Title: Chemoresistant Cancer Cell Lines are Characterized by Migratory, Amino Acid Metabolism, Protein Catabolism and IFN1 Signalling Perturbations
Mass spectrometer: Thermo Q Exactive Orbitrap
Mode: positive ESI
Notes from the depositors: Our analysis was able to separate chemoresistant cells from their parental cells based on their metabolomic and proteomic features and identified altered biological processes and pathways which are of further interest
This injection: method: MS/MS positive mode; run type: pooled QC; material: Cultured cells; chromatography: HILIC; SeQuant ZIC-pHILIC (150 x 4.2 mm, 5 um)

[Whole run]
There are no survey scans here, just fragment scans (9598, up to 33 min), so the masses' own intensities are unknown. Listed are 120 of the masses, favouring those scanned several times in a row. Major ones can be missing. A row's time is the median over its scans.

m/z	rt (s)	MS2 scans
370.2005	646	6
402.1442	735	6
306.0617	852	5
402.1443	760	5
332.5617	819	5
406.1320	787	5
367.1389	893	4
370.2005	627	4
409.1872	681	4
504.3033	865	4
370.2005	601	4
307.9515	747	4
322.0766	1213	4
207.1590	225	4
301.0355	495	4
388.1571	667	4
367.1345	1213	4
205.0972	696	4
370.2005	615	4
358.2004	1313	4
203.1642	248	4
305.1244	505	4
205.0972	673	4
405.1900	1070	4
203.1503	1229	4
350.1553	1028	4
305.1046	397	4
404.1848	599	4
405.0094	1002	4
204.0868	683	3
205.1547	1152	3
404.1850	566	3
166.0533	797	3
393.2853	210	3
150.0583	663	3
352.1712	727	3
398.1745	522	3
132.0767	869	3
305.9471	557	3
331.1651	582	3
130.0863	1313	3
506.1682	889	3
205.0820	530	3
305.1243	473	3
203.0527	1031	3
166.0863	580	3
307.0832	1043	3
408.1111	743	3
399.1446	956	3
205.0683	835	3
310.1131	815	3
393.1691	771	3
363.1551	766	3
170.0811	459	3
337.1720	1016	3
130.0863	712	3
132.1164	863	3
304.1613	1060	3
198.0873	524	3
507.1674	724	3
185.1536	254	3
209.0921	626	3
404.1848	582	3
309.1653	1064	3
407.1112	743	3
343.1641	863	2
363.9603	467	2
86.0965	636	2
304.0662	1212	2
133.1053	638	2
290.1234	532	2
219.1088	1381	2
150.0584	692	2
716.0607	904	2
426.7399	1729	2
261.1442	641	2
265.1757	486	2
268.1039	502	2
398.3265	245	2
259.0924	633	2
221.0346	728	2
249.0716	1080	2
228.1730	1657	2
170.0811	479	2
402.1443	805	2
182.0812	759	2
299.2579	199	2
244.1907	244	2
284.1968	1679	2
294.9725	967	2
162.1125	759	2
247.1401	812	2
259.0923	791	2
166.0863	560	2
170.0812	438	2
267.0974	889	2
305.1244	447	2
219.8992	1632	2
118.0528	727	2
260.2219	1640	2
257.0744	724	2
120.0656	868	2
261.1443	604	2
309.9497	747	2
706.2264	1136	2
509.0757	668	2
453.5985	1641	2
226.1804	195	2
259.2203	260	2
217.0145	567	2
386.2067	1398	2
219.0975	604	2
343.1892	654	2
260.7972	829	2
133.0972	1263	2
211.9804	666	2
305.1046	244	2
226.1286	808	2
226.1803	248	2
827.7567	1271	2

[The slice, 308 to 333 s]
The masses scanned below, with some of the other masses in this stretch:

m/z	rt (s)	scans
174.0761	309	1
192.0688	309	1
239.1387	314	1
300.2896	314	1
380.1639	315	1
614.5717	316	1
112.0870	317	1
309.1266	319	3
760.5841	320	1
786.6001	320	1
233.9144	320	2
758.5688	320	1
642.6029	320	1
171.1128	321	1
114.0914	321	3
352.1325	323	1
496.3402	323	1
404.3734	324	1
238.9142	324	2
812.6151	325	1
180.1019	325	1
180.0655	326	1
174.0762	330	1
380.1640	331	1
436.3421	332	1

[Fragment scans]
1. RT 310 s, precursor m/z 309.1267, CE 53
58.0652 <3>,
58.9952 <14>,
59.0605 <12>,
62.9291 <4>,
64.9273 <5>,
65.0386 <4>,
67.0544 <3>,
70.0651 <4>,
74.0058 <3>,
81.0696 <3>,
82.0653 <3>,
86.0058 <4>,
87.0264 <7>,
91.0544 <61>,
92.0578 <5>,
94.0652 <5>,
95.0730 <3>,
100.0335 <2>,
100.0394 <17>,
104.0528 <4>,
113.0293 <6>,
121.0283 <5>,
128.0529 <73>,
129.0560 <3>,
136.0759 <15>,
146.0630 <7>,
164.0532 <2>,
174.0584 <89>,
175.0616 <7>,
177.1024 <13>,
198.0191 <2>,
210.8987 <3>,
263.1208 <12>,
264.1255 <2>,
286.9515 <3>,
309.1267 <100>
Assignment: Composition C15H21N2O3S+; not identified further. Class: Carboxylic acids and derivatives.
Assigned peaks:
- 58.9952 C2H3S+
- 59.0605 C2H7N2+
- 70.0651 C4H8N+
- 86.0058 C3H4NS+
- 87.0264 C4H7S+
- 91.0544 C7H7+
- 94.0652 C6H8N+
- 100.0394 C4H6NO2+
- 104.0528 C4H10NS+
- 121.0283 C7H5O2+
- 128.0529 C6H10NS+
- 136.0759 C8H10NO+
- 146.0630 C6H12NOS+
- 174.0584 C7H12NO2S+
- 177.1024 C10H13N2O+
- 263.1208 C14H19N2OS+ loss of CH2O2
- 309.1267 precursor

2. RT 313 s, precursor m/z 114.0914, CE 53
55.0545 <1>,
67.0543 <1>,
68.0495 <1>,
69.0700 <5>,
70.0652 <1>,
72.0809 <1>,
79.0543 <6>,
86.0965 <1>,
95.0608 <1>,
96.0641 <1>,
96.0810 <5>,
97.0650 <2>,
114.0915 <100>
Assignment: Composition C6H12NO+; not identified further. May be an in-source fragment.
Assigned peaks:
- 55.0545 C4H7+ loss of C2H5NO
- 67.0543 C5H7+ loss of CH5NO
- 68.0495 C4H6N+ loss of C2H6O
- 69.0700 C5H9+ loss of CH3NO
- 70.0652 C4H8N+ loss of C2H4O
- 72.0809 C4H10N+ loss of C2H2O
- 79.0543 C6H7+ loss of H2O + NH3
- 86.0965 C5H12N+ loss of CO
- 96.0810 C6H10N+ loss of H2O
- 97.0650 C6H9O+ loss of NH3
- 114.0915 precursor

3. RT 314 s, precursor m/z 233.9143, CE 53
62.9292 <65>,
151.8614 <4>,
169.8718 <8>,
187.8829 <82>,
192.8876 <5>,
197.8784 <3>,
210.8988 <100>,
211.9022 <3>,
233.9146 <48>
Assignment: Reads as inorganic or metal-containing ion.

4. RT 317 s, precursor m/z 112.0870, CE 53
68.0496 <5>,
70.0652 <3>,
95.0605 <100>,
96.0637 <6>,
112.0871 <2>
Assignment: Composition C5H10N3+; not identified further.
Assigned peaks:
- 68.0496 C4H6N+ loss of CH4N2
- 95.0605 C5H7N2+ loss of NH3
- 112.0871 precursor

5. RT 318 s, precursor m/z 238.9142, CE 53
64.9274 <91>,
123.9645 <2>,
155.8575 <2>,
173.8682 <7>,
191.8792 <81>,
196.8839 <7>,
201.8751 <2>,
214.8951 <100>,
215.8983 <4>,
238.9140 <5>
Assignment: Reads as inorganic or metal-containing ion. The spectrum may be mixed.

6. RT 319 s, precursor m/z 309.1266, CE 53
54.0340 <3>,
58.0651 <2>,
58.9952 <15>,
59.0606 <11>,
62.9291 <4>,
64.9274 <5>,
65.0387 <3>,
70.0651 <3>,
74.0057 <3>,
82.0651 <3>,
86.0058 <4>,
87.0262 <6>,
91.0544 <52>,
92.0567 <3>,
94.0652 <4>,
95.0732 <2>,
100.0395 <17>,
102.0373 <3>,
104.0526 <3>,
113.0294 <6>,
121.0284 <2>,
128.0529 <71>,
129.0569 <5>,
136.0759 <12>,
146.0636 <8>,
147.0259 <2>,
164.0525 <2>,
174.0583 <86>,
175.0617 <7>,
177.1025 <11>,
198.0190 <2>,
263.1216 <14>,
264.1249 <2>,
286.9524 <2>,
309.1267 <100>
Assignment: Composition C15H21N2O3S+; not identified further. Class: Carboxylic acids and derivatives.
Assigned peaks:
- 58.9952 C2H3S+
- 59.0606 C2H7N2+
- 86.0058 C3H4NS+
- 87.0262 C4H7S+
- 91.0544 C7H7+
- 94.0652 C6H8N+
- 100.0395 C4H6NO2+
- 102.0373 C4H8NS+
- 128.0529 C6H10NS+
- 136.0759 C8H10NO+
- 146.0636 C6H12NOS+
- 174.0583 C7H12NO2S+
- 177.1025 C10H13N2O+
- 263.1216 C14H19N2OS+ loss of CH2O2
- 309.1267 precursor

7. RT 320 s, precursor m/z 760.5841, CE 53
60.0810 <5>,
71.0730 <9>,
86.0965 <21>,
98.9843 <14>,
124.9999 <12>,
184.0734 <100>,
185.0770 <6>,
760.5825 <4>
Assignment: [M+H]+ of PC 34:1, C42H82NO8P (rule-based lipid annotation).
Assigned peaks:
- 60.0810 C3H10N+
- 86.0965 C5H12N+
- 98.9843 H4O4P+
- 124.9999 C2H6O4P+
- 184.0734 C5H15NO4P+
- 760.5825 precursor

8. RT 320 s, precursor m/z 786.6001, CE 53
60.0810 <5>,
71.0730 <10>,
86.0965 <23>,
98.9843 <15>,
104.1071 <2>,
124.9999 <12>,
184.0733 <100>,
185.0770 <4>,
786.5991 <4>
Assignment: PC 36:2, C44H84NO8P, [M+H]+; phosphatidylcholine by its class-specific fragments. Sum composition; the individual chains are not resolved.
Assigned peaks:
- 60.0810 C3H10N+
- 86.0965 C5H12N+
- 98.9843 H4O4P+
- 124.9999 C2H6O4P+
- 184.0733 C5H15NO4P+
- 786.5991 precursor

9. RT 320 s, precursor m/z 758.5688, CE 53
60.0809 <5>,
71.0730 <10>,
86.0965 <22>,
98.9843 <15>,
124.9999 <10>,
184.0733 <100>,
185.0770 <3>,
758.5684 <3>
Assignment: Lipid: PC 34:2 (C42H80NO8P, [M+H]+).
Assigned peaks:
- 60.0809 C3H10N+
- 86.0965 C5H12N+
- 98.9843 H4O4P+
- 124.9999 C2H6O4P+
- 184.0733 C5H15NO4P+
- 758.5684 precursor

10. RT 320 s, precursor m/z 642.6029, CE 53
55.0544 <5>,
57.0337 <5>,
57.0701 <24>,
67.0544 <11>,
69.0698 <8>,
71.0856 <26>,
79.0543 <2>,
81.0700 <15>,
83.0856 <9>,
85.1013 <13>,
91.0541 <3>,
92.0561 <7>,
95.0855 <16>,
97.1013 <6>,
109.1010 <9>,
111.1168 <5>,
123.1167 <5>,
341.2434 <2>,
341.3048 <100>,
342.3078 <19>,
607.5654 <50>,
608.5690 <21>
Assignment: Fragments are those of a diacylglycerol. Mass fits DG 18:0_18:0, C39H76O5, as [M+NH4]+.
Assigned peaks:
- 55.0544 C4H7+
- 57.0337 C3H5O+
- 57.0701 C4H9+
- 67.0544 C5H7+
- 69.0698 C5H9+
- 71.0856 C5H11+
- 81.0700 C6H9+
- 83.0856 C6H11+
- 85.1013 C6H13+
- 95.0855 C7H11+
- 97.1013 C7H13+
- 109.1010 C8H13+
- 111.1168 C8H15+
- 123.1167 C9H15+
- 341.3048 C21H41O3+
- 607.5654 C39H75O4+ loss of H2O + NH3

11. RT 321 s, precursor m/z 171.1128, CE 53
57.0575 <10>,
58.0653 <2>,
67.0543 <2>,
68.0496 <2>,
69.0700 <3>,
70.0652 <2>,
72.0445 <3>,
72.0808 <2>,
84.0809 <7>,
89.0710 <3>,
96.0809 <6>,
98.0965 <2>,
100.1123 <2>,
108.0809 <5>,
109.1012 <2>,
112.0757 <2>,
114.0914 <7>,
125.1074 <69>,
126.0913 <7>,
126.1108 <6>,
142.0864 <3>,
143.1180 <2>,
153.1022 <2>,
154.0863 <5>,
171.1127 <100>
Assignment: Likely formula C8H14N2O2 ([M+H]+, ion C8H15N2O2+). Class: Carboxylic acids and derivatives.
Assigned peaks:
- 84.0809 C5H10N+ loss of C3H5NO2
- 96.0809 C6H10N+ loss of C2H5NO2
- 108.0809 C7H10N+ loss of CH5NO2
- 114.0914 C6H12NO+ loss of C2H3NO
- 125.1074 C7H13N2+ loss of CH2O2
- 126.0913 C7H12NO+ loss of CH3NO
- 142.0864 C7H12NO2+ loss of CH3N
- 154.0863 C8H12NO2+ loss of NH3
- 171.1127 precursor
Possible structures for C8H14N2O2 [M+H]+ (probability):
- CC1=NCCCCC(C(=O)O)N1 (5%)
- 2-amino-4-(3,4-dihydro-2H-pyrrol-5-yl)butanoic acid, NC(CCC1=NCCC1)C(=O)O (5%)
- not listed (90%)

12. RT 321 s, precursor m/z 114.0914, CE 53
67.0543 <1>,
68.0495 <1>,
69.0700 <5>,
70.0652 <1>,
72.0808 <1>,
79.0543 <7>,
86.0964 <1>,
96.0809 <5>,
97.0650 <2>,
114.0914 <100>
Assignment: Composition C6H12NO+; not identified further. May be an in-source fragment.
Assigned peaks:
- 67.0543 C5H7+ loss of CH5NO
- 68.0495 C4H6N+ loss of C2H6O
- 69.0700 C5H9+ loss of CH3NO
- 70.0652 C4H8N+ loss of C2H4O
- 72.0808 C4H10N+ loss of C2H2O
- 79.0543 C6H7+ loss of H2O + NH3
- 86.0964 C5H12N+ loss of CO
- 96.0809 C6H10N+ loss of H2O
- 97.0650 C6H9O+ loss of NH3
- 114.0914 precursor

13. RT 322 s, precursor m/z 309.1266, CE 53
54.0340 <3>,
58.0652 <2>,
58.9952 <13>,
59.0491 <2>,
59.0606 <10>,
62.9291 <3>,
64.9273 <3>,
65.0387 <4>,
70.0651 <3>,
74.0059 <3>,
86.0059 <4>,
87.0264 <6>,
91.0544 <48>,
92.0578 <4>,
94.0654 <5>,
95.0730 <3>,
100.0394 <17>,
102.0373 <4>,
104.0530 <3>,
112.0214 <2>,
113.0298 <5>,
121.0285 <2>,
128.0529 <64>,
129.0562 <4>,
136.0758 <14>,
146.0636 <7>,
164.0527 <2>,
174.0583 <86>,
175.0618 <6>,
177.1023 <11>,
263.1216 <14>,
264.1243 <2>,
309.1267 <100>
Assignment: Composition C15H21N2O3S+; not identified further. Class: Carboxylic acids and derivatives.
Assigned peaks:
- 58.9952 C2H3S+
- 59.0606 C2H7N2+
- 65.0387 C5H5+
- 86.0059 C3H4NS+
- 87.0264 C4H7S+
- 91.0544 C7H7+
- 94.0654 C6H8N+
- 100.0394 C4H6NO2+
- 102.0373 C4H8NS+
- 128.0529 C6H10NS+
- 136.0758 C8H10NO+
- 146.0636 C6H12NOS+
- 174.0583 C7H12NO2S+
- 177.1023 C10H13N2O+
- 263.1216 C14H19N2OS+ loss of CH2O2
- 309.1267 precursor

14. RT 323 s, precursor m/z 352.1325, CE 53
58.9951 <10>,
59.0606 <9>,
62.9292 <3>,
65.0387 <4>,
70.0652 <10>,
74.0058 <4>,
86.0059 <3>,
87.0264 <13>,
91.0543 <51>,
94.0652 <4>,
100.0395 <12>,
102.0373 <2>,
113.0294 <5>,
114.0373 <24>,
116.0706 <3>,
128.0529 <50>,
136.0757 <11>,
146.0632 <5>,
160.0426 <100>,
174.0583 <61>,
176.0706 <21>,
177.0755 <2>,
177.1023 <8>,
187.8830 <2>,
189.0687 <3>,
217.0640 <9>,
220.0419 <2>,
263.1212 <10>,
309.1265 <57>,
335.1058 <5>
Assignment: Composition C16H22N3O4S+; not identified further.
Assigned peaks:
- 58.9951 C2H3S+
- 59.0606 C2H7N2+
- 65.0387 C5H5+
- 70.0652 C4H8N+
- 87.0264 C4H7S+
- 91.0543 C7H7+
- 100.0395 C4H6NO2+
- 114.0373 C5H8NS+
- 128.0529 C6H10NS+
- 136.0757 C8H10NO+
- 146.0632 C6H12NOS+
- 160.0426 C6H10NO2S+
- 174.0583 C7H12NO2S+
- 176.0706 C10H10NO2+
- 177.1023 C10H13N2O+
- 217.0640 C8H13N2O3S+
- 263.1212 C14H19N2OS+ loss of C2H3NO3
- 309.1265 C15H21N2O3S+ loss of HNCO
- 335.1058 C16H19N2O4S+ loss of NH3

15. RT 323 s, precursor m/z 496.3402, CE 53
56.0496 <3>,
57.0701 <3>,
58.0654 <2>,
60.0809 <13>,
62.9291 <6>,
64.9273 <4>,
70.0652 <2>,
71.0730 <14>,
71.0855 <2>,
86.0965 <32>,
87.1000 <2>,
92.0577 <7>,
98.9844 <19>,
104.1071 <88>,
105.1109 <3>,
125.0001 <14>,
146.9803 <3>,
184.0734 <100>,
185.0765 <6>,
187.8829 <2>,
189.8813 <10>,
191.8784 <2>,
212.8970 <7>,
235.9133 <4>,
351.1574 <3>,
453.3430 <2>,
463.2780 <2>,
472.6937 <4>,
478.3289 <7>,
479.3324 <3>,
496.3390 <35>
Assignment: Composition C24H51NO7P+; not identified further. Class: Glycerophospholipids.
Assigned peaks:
- 60.0809 C3H10N+
- 86.0965 C5H12N+
- 98.9844 H4O4P+
- 104.1071 C5H14NO+
- 125.0001 C2H6O4P+
- 184.0734 C5H15NO4P+
- 478.3289 C24H49NO6P+ loss of H2O
- 496.3390 precursor

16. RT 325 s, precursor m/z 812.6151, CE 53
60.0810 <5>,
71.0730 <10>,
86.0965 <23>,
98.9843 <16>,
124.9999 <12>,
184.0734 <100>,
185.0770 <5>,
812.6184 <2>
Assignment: Fragments are those of a phosphatidylcholine. Mass fits PC 38:3, C46H86NO8P, as [M+H]+. Only the total of carbons and double bonds is known.
Assigned peaks:
- 60.0810 C3H10N+
- 86.0965 C5H12N+
- 98.9843 H4O4P+
- 124.9999 C2H6O4P+
- 184.0734 C5H15NO4P+
- 812.6184 precursor

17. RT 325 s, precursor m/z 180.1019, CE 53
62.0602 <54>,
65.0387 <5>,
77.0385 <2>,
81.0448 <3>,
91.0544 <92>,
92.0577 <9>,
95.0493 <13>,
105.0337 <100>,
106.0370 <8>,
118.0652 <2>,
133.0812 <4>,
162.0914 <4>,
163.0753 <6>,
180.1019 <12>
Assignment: Likely formula C10H13NO2 ([M+H]+, ion C10H14NO2+). Class: Benzene and substituted derivatives.
Assigned peaks:
- 62.0602 C2H8NO+
- 65.0387 C5H5+
- 91.0544 C7H7+ loss of C3H7NO2
- 95.0493 C6H7O+ loss of C4H7NO
- 105.0337 C7H5O+ loss of C3H9NO
- 163.0753 C10H11O2+ loss of NH3
- 180.1019 precursor
Possible structures for C10H13NO2 [M+H]+ (probability):
- 2-aminoethyl 2-phenylacetate, NCCOC(=O)Cc1ccccc1 (14%)
- N-(2-hydroxyethyl)-2-phenylacetamide, O=C(Cc1ccccc1)NCCO (4%)
- not listed (82%)

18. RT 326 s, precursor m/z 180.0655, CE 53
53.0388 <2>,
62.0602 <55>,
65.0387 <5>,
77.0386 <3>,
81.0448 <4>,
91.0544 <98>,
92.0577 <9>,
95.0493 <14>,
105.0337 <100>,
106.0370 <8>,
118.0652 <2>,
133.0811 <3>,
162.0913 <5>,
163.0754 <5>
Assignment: Composition C9H10NO3+; not identified further.
Assigned peaks:
- 65.0387 C5H5+
- 91.0544 C7H7+ loss of C2H3NO3
- 95.0493 C6H7O+ loss of C3H3NO2
- 105.0337 C7H5O+ loss of C2H5NO2

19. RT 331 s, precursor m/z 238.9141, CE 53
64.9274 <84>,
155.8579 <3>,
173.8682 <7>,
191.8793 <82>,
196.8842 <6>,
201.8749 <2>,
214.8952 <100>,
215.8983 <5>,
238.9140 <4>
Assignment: Reads as inorganic or metal-containing ion. The spectrum may be mixed.

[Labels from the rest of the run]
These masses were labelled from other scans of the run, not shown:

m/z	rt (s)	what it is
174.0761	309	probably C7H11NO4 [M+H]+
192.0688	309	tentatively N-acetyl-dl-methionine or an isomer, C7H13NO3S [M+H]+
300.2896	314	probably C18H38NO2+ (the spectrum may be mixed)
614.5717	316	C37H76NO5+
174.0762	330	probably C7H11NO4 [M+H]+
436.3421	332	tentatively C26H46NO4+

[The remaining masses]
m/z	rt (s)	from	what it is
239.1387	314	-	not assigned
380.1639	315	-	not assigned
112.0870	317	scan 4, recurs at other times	C5H10N3+ (perhaps background, or a peak's tail)
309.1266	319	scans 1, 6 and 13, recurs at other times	C15H21N2O3S+ (perhaps background, or a peak's tail)
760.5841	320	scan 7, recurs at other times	PC 34:1, C42H82NO8P [M+H]+ (perhaps background, or a peak's tail)
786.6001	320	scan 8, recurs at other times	PC 36:2, C44H84NO8P [M+H]+ (perhaps background, or a peak's tail)
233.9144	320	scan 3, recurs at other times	probably an inorganic or metal-containing ion (perhaps background, or a peak's tail)
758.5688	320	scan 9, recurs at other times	PC 34:2, C42H80NO8P [M+H]+ (perhaps background, or a peak's tail)
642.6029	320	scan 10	DG 18:0_18:0, C39H76O5 [M+NH4]+
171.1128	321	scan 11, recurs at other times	probably C8H14N2O2 [M+H]+ (perhaps background, or a peak's tail)
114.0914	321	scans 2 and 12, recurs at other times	C6H12NO+ (perhaps background, or a peak's tail)
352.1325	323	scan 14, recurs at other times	C16H22N3O4S+ (perhaps background, or a peak's tail)
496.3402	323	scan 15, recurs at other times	C24H51NO7P+ (perhaps background, or a peak's tail)
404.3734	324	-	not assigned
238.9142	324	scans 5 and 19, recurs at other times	probably an inorganic or metal-containing ion (perhaps background, or a peak's tail)
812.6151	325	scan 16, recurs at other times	PC 38:3, C46H86NO8P [M+H]+ (perhaps background, or a peak's tail)
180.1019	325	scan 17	probably C10H13NO2 [M+H]+
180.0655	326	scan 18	C9H10NO3+
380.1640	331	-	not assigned